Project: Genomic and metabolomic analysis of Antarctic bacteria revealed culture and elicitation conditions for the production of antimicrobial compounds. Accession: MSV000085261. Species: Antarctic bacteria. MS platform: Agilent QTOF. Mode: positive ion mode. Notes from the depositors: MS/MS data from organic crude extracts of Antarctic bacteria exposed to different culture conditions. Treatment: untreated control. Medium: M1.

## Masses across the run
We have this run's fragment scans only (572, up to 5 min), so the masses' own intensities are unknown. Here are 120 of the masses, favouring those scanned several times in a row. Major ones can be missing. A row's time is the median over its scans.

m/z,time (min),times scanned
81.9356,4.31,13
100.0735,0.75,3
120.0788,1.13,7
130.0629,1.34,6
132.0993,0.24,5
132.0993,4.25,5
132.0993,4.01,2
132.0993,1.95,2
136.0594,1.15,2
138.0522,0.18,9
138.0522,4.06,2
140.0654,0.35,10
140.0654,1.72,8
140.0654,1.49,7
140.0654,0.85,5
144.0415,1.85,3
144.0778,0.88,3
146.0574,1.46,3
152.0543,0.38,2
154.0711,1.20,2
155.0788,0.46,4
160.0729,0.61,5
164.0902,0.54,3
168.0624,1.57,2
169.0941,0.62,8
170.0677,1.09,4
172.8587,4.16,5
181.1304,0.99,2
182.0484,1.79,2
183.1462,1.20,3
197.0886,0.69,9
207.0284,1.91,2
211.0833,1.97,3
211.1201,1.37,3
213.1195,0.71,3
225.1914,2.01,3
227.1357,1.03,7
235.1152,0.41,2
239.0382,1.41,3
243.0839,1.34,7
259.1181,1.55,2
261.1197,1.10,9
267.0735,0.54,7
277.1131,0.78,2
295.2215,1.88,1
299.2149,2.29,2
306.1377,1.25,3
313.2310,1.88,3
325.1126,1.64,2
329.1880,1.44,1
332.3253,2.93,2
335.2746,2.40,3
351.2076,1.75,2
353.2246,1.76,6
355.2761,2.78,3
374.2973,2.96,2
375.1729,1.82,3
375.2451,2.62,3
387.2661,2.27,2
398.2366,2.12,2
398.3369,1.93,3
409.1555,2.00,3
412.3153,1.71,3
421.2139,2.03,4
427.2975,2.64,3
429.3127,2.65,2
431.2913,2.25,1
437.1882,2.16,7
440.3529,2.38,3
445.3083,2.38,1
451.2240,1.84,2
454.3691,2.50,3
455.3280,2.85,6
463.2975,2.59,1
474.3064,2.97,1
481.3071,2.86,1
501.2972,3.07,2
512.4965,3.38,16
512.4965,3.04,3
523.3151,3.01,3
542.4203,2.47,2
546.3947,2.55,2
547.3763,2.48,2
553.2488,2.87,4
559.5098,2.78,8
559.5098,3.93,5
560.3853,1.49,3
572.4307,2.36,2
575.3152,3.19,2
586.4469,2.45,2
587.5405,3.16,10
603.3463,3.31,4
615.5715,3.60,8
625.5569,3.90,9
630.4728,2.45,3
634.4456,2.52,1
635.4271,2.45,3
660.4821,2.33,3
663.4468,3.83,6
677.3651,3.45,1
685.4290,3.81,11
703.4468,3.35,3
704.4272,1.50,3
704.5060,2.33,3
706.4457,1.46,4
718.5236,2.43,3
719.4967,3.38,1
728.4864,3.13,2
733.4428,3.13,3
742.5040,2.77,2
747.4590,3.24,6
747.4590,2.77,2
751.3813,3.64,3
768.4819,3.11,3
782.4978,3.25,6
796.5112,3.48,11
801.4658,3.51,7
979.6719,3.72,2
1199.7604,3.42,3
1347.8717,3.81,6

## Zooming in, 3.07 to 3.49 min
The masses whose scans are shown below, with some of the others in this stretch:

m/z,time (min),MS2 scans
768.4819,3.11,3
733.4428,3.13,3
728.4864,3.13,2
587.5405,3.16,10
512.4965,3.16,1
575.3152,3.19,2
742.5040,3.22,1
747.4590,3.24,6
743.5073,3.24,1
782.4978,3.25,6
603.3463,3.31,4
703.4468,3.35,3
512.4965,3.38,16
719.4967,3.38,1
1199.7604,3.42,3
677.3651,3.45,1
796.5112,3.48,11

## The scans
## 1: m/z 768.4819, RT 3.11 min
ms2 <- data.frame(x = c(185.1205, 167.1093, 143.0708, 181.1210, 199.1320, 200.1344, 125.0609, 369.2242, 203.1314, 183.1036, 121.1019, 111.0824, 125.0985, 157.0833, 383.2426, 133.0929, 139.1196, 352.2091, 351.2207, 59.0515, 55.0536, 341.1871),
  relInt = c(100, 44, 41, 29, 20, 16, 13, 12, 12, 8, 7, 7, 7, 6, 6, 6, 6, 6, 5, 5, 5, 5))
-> Composition C41H70NO12+; not identified further. Confidence 0.96.
Annotated peaks: m/z 55.0536 C4H7+; m/z 121.1019 C9H13+; m/z 125.0609 C7H9O2+; m/z 143.0708 C7H11O3+; m/z 181.1210 C11H17O2+; m/z 199.1320 C11H19O3+; m/z 341.1871 C25H25O+; m/z 352.2091 C19H30NO5+; m/z 369.2242 C20H33O6+; m/z 383.2426 C21H35O6+

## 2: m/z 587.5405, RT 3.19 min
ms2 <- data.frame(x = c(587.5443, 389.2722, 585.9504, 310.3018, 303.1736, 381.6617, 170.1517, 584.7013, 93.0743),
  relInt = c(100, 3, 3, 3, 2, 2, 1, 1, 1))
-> Composition C36H72N2NaO2+; not identified further. This ion alone may not settle the call.

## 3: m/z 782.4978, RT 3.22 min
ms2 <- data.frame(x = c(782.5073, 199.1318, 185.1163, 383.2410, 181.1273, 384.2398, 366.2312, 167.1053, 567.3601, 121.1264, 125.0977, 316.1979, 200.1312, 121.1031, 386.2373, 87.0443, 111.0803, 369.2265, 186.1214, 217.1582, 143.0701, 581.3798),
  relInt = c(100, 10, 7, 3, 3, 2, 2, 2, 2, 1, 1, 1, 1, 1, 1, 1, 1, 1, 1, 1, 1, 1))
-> Composition C42H72NO12+; not identified further. Confidence 1.00. Likely class: Macrolides and analogues.
Annotated peaks: m/z 87.0443 C4H7O2+; m/z 111.0803 C7H11O+; m/z 143.0701 C7H11O3+; m/z 167.1053 C10H15O2+; m/z 185.1163 C10H17O3+; m/z 199.1318 C11H19O3+; m/z 217.1582 C15H21O+; m/z 369.2265 C20H33O6+; m/z 383.2410 C21H35O6+; m/z 384.2398 C20H34NO6+; m/z 386.2373 C16H36NO9+; m/z 782.5073 C42H72NO12+ (precursor)

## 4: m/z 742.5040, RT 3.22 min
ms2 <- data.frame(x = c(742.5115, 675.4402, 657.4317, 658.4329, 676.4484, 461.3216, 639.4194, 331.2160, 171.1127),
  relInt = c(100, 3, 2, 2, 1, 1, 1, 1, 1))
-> Composition C40H72NO11+; not identified further. Confidence 0.95.
Annotated peaks: m/z 461.3216 C28H45O5+; m/z 639.4194 C39H59O7+; m/z 657.4317 C39H61O8+; m/z 658.4329 C38H60NO8+; m/z 675.4402 C39H63O9+; m/z 742.5115 C40H72NO11+ (precursor)

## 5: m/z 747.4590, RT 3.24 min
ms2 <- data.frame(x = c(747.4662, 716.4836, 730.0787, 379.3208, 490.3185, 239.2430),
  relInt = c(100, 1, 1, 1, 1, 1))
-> Composition C40H68NaO11+; not identified further. This scan alone may not settle the call.

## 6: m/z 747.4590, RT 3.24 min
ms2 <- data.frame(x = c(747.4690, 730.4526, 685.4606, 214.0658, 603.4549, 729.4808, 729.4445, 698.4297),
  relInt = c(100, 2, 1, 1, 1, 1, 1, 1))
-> Ion formula probably C40H68NaO11+. This scan alone may not settle the call. Confidence 0.82.
Annotated peaks: m/z 685.4606 C39H66NaO8+ (loss of CH2O3); m/z 747.4690 C40H68NaO11+ (precursor)

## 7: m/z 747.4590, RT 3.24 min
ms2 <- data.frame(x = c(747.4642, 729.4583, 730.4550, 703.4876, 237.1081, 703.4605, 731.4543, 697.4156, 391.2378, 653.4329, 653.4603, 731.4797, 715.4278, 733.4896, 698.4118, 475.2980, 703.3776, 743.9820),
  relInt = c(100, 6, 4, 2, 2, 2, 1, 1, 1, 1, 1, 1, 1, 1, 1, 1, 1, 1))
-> Tentatively Nigericin, COC1CC(CC2CCC(C)C(C(C)C(=O)O)O2)OC2(OC(C)(C3CCC(C)(C4OC(C5OC(O)(CO)C(C)CC5C)CC4C)O3)CC2C)C1C (C40H68O11, [M+Na]+). Confidence 0.67.
Ranked candidates for C40H68O11 [M+Na]+: 0.67 Nigericin, COC1CC(CC2CCC(C)C(C(C)C(=O)O)O2)OC2(OC(C)(C3CCC(C)(C4OC(C5OC(O)(CO)C(C)CC5C)CC4C)O3)CC2C)C1C; 0.33 other
Annotated peaks: m/z 237.1081 C11H18NaO4+; m/z 475.2980 C26H44NaO6+; m/z 729.4583 C40H66NaO10+ (loss of H2O); m/z 747.4642 C40H68NaO11+ (precursor)

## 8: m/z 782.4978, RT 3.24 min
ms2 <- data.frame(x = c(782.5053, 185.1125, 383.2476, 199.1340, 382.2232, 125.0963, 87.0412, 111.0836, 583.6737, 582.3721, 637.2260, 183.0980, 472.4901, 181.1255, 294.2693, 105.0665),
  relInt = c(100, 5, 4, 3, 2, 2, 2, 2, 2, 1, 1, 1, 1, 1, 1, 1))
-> Ion formula probably C42H72NO12+.

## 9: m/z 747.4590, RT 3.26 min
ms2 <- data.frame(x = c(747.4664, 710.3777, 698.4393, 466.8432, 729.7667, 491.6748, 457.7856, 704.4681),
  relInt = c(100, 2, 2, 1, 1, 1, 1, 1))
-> Ion formula probably C40H68NaO11+. This scan alone may not settle the call.

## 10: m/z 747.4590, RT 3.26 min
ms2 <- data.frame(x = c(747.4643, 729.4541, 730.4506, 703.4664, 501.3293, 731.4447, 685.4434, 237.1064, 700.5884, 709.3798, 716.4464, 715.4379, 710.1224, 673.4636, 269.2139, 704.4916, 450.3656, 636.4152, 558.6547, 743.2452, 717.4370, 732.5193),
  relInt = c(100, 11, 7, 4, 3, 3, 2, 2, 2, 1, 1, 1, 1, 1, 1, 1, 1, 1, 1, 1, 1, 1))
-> Ion formula probably C40H68NaO11+. Confidence 0.70.
Ranked candidates for C40H68O11 [M+Na]+: 0.33 Nigericin, COC1CC(CC2CCC(C)C(C(C)C(=O)O)O2)OC2(OC(C)(C3CCC(C)(C4OC(C5OC(O)(CO)C(C)CC5C)CC4C)O3)CC2C)C1C; 0.67 other
Annotated peaks: m/z 501.3293 C23H49O11+; m/z 673.4636 C38H66NaO8+ (loss of C2H2O3); m/z 703.4664 C39H68NaO9+ (loss of CO2); m/z 715.4379 C39H64NaO10+ (loss of CH4O); m/z 729.4541 C40H66NaO10+ (loss of H2O); m/z 747.4643 C40H68NaO11+ (precursor)

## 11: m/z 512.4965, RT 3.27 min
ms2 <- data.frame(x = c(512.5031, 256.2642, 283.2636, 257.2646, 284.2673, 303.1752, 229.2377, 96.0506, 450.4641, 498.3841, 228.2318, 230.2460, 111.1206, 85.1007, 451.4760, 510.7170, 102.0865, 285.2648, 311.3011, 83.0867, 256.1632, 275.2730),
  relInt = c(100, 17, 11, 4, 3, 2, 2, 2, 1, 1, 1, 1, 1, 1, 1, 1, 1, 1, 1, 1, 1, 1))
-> Ion formula probably C32H66NO3+. This scan alone may not settle the call. Confidence 0.78.
Annotated peaks: m/z 83.0867 C6H11+; m/z 85.1007 C6H13+; m/z 228.2318 C14H30NO+; m/z 230.2460 C14H32NO+; m/z 256.2642 C16H34NO+; m/z 283.2636 C18H35O2+; m/z 450.4641 C30H60NO+ (loss of C2H6O2); m/z 512.5031 C32H66NO3+ (precursor)

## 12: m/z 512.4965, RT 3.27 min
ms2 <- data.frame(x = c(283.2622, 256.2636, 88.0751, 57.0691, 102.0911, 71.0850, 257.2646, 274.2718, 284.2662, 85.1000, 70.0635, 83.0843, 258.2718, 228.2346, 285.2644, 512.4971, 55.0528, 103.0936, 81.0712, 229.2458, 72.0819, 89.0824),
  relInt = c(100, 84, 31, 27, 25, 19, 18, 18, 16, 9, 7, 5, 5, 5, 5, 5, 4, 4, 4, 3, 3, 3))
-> Ion formula probably C32H66NO3+. This scan alone may not settle the call. Confidence 0.78.
Annotated peaks: m/z 57.0691 C4H9+; m/z 70.0635 C4H8N+; m/z 71.0850 C5H11+; m/z 83.0843 C6H11+; m/z 85.1000 C6H13+; m/z 88.0751 C4H10NO+; m/z 102.0911 C5H12NO+; m/z 256.2636 C16H34NO+; m/z 274.2718 C16H36NO2+; m/z 283.2622 C18H35O2+; m/z 512.4971 C32H66NO3+ (precursor)

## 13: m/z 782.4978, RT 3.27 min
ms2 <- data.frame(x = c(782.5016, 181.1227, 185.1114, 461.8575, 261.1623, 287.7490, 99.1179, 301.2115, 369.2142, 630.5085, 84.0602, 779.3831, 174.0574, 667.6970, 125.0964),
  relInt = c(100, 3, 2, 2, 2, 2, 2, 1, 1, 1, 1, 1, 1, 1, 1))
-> Ion formula probably C42H72NO12+.

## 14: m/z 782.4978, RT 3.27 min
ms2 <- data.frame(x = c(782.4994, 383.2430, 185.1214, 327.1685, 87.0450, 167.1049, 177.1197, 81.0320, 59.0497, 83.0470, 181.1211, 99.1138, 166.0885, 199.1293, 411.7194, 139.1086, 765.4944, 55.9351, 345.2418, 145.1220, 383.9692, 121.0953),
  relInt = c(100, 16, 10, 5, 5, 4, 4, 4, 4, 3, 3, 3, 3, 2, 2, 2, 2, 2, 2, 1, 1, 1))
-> Ion formula probably C42H72NO12+. Confidence 0.80.
Annotated peaks: m/z 59.0497 C3H7O+; m/z 81.0320 C5H5O+; m/z 87.0450 C4H7O2+; m/z 145.1220 C8H17O2+; m/z 167.1049 C10H15O2+; m/z 181.1211 C11H17O2+; m/z 345.2418 C22H33O3+; m/z 383.2430 C21H35O6+; m/z 782.4994 C42H72NO12+ (precursor)

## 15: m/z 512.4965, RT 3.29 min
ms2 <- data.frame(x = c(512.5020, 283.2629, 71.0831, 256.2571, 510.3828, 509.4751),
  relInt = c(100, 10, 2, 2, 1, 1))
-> Ion formula probably C32H66NO3+. This scan alone may not settle the call. Confidence 0.78.
Annotated peaks: m/z 283.2629 C18H35O2+; m/z 512.5020 C32H66NO3+ (precursor)

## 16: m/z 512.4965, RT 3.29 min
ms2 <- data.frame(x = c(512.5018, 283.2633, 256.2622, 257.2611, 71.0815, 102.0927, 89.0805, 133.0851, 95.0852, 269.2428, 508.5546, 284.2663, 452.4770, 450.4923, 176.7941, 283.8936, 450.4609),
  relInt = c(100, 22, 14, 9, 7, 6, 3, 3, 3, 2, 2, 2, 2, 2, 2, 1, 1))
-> Ion formula probably C32H66NO3+. This scan alone may not settle the call. Confidence 0.77.
Annotated peaks: m/z 95.0852 C7H11+; m/z 256.2622 C16H34NO+; m/z 283.2633 C18H35O2+; m/z 452.4770 C30H62NO+ (loss of C2H4O2); m/z 512.5018 C32H66NO3+ (precursor)

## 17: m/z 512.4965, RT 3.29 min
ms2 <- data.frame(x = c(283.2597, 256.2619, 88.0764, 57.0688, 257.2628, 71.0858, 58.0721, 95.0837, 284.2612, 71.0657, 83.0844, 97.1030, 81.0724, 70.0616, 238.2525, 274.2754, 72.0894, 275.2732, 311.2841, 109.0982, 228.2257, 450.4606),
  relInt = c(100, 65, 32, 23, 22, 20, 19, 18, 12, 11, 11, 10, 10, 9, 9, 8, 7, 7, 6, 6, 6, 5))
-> Ion formula probably C32H66NO3+. This scan alone may not settle the call. Confidence 0.68.
Annotated peaks: m/z 57.0688 C4H9+; m/z 71.0858 C5H11+; m/z 83.0844 C6H11+; m/z 88.0764 C4H10NO+; m/z 95.0837 C7H11+; m/z 238.2525 C16H32N+; m/z 256.2619 C16H34NO+; m/z 274.2754 C16H36NO2+; m/z 275.2732 C20H35+; m/z 283.2597 C18H35O2+

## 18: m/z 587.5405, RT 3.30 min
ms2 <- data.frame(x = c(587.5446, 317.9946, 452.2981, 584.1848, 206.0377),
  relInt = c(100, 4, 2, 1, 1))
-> Composition C36H72N2NaO2+; not identified further. This ion alone may not settle the call.

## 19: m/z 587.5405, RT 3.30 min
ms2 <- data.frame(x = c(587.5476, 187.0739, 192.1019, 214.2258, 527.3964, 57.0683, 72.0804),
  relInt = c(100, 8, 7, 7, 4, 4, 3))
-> Ion formula probably C36H72N2NaO2+. This ion alone may not settle the call.

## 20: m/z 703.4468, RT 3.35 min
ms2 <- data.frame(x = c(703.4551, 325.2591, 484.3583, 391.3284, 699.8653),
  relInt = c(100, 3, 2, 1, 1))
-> Ion formula probably C42H64NaO7+. This scan alone may not settle the call.

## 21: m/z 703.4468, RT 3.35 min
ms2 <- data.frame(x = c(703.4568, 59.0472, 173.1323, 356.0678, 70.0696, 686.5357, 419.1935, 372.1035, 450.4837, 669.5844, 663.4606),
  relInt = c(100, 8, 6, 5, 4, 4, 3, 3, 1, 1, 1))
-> Ion formula probably C42H64NaO7+. This scan alone may not settle the call.

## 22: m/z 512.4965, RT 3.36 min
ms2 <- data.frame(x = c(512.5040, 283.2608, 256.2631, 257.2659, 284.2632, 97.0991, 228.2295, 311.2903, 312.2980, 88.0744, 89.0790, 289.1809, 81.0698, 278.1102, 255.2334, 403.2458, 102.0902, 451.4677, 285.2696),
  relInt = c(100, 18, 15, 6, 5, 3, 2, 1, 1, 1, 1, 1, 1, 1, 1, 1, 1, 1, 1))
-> Ion formula probably C32H66NO3+. This scan alone may not settle the call. Confidence 0.69.
Annotated peaks: m/z 81.0698 C6H9+; m/z 88.0744 C4H10NO+; m/z 228.2295 C14H30NO+; m/z 256.2631 C16H34NO+; m/z 283.2608 C18H35O2+; m/z 311.2903 C20H39O2+; m/z 512.5040 C32H66NO3+ (precursor)

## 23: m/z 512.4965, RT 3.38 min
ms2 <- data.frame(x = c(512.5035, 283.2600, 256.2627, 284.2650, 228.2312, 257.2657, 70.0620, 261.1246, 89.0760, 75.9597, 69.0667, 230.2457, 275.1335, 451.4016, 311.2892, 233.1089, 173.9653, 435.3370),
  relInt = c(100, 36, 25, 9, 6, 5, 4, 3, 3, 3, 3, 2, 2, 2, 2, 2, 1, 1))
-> Ion formula probably C32H66NO3+. This scan alone may not settle the call. Confidence 0.72.
Annotated peaks: m/z 228.2312 C14H30NO+; m/z 230.2457 C14H32NO+; m/z 256.2627 C16H34NO+; m/z 283.2600 C18H35O2+; m/z 512.5035 C32H66NO3+ (precursor)

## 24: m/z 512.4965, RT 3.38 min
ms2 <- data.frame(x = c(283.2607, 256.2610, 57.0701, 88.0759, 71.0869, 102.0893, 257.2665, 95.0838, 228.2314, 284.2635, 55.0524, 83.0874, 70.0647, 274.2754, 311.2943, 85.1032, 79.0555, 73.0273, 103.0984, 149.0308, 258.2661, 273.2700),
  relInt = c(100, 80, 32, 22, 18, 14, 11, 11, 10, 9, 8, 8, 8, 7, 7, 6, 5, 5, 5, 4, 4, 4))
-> Ion formula probably C32H66NO3+. This scan alone may not settle the call. Confidence 0.68.
Annotated peaks: m/z 55.0524 C4H7+; m/z 57.0701 C4H9+; m/z 70.0647 C4H8N+; m/z 71.0869 C5H11+; m/z 73.0273 C3H5O2+; m/z 79.0555 C6H7+; m/z 88.0759 C4H10NO+; m/z 95.0838 C7H11+; m/z 228.2314 C14H30NO+; m/z 256.2610 C16H34NO+; m/z 274.2754 C16H36NO2+; m/z 283.2607 C18H35O2+; m/z 311.2943 C20H39O2+

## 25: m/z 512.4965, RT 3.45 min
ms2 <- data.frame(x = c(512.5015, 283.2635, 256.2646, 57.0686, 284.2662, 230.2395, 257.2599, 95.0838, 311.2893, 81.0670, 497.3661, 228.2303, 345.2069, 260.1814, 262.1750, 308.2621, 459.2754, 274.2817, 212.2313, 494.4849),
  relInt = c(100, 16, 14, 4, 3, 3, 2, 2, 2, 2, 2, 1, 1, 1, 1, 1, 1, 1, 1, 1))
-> Ion formula probably C32H66NO3+. This scan alone may not settle the call. Confidence 0.72.
Annotated peaks: m/z 57.0686 C4H9+; m/z 95.0838 C7H11+; m/z 228.2303 C14H30NO+; m/z 256.2646 C16H34NO+; m/z 283.2635 C18H35O2+; m/z 512.5015 C32H66NO3+ (precursor)

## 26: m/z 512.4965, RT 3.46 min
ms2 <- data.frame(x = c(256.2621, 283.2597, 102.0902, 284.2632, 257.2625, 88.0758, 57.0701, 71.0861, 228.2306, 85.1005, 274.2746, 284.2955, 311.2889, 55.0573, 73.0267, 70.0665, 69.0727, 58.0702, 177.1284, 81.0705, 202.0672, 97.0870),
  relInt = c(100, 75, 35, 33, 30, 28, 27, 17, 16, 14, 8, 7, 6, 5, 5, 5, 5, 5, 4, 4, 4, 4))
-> Ion formula probably C32H66NO3+. This scan alone may not settle the call. Confidence 0.53.
Annotated peaks: m/z 57.0701 C4H9+; m/z 70.0665 C4H8N+; m/z 71.0861 C5H11+; m/z 73.0267 C3H5O2+; m/z 81.0705 C6H9+; m/z 85.1005 C6H13+; m/z 88.0758 C4H10NO+; m/z 102.0902 C5H12NO+; m/z 177.1284 C12H17O+; m/z 228.2306 C14H30NO+; m/z 256.2621 C16H34NO+; m/z 274.2746 C16H36NO2+; m/z 283.2597 C18H35O2+; m/z 284.2955 C18H38NO+

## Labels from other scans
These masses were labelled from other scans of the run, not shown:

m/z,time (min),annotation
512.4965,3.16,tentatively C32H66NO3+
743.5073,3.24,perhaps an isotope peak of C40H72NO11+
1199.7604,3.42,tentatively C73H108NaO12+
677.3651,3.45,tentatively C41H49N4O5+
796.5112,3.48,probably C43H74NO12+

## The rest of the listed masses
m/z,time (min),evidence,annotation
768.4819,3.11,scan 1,C41H70NO12+
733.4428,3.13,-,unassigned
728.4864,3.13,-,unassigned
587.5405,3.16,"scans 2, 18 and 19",probably C36H72N2NaO2+
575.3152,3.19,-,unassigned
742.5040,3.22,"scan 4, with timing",probably [M+NH4]+ of the molecule that gives 747.4590 (tentatively Nigericin)
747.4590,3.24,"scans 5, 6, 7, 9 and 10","tentatively Nigericin, C40H68O11 [M+Na]+"
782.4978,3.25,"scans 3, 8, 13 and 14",C42H72NO12+
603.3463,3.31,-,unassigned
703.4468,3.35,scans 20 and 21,tentatively C42H64NaO7+
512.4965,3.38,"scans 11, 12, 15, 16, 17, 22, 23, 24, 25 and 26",tentatively C32H66NO3+
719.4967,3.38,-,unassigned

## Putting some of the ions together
- At 3.24 min, 2 masses probably come from one molecule, tentatively Nigericin (C40H68O11): 747.4590 [M+Na]+ and 742.5040 [M+NH4]+.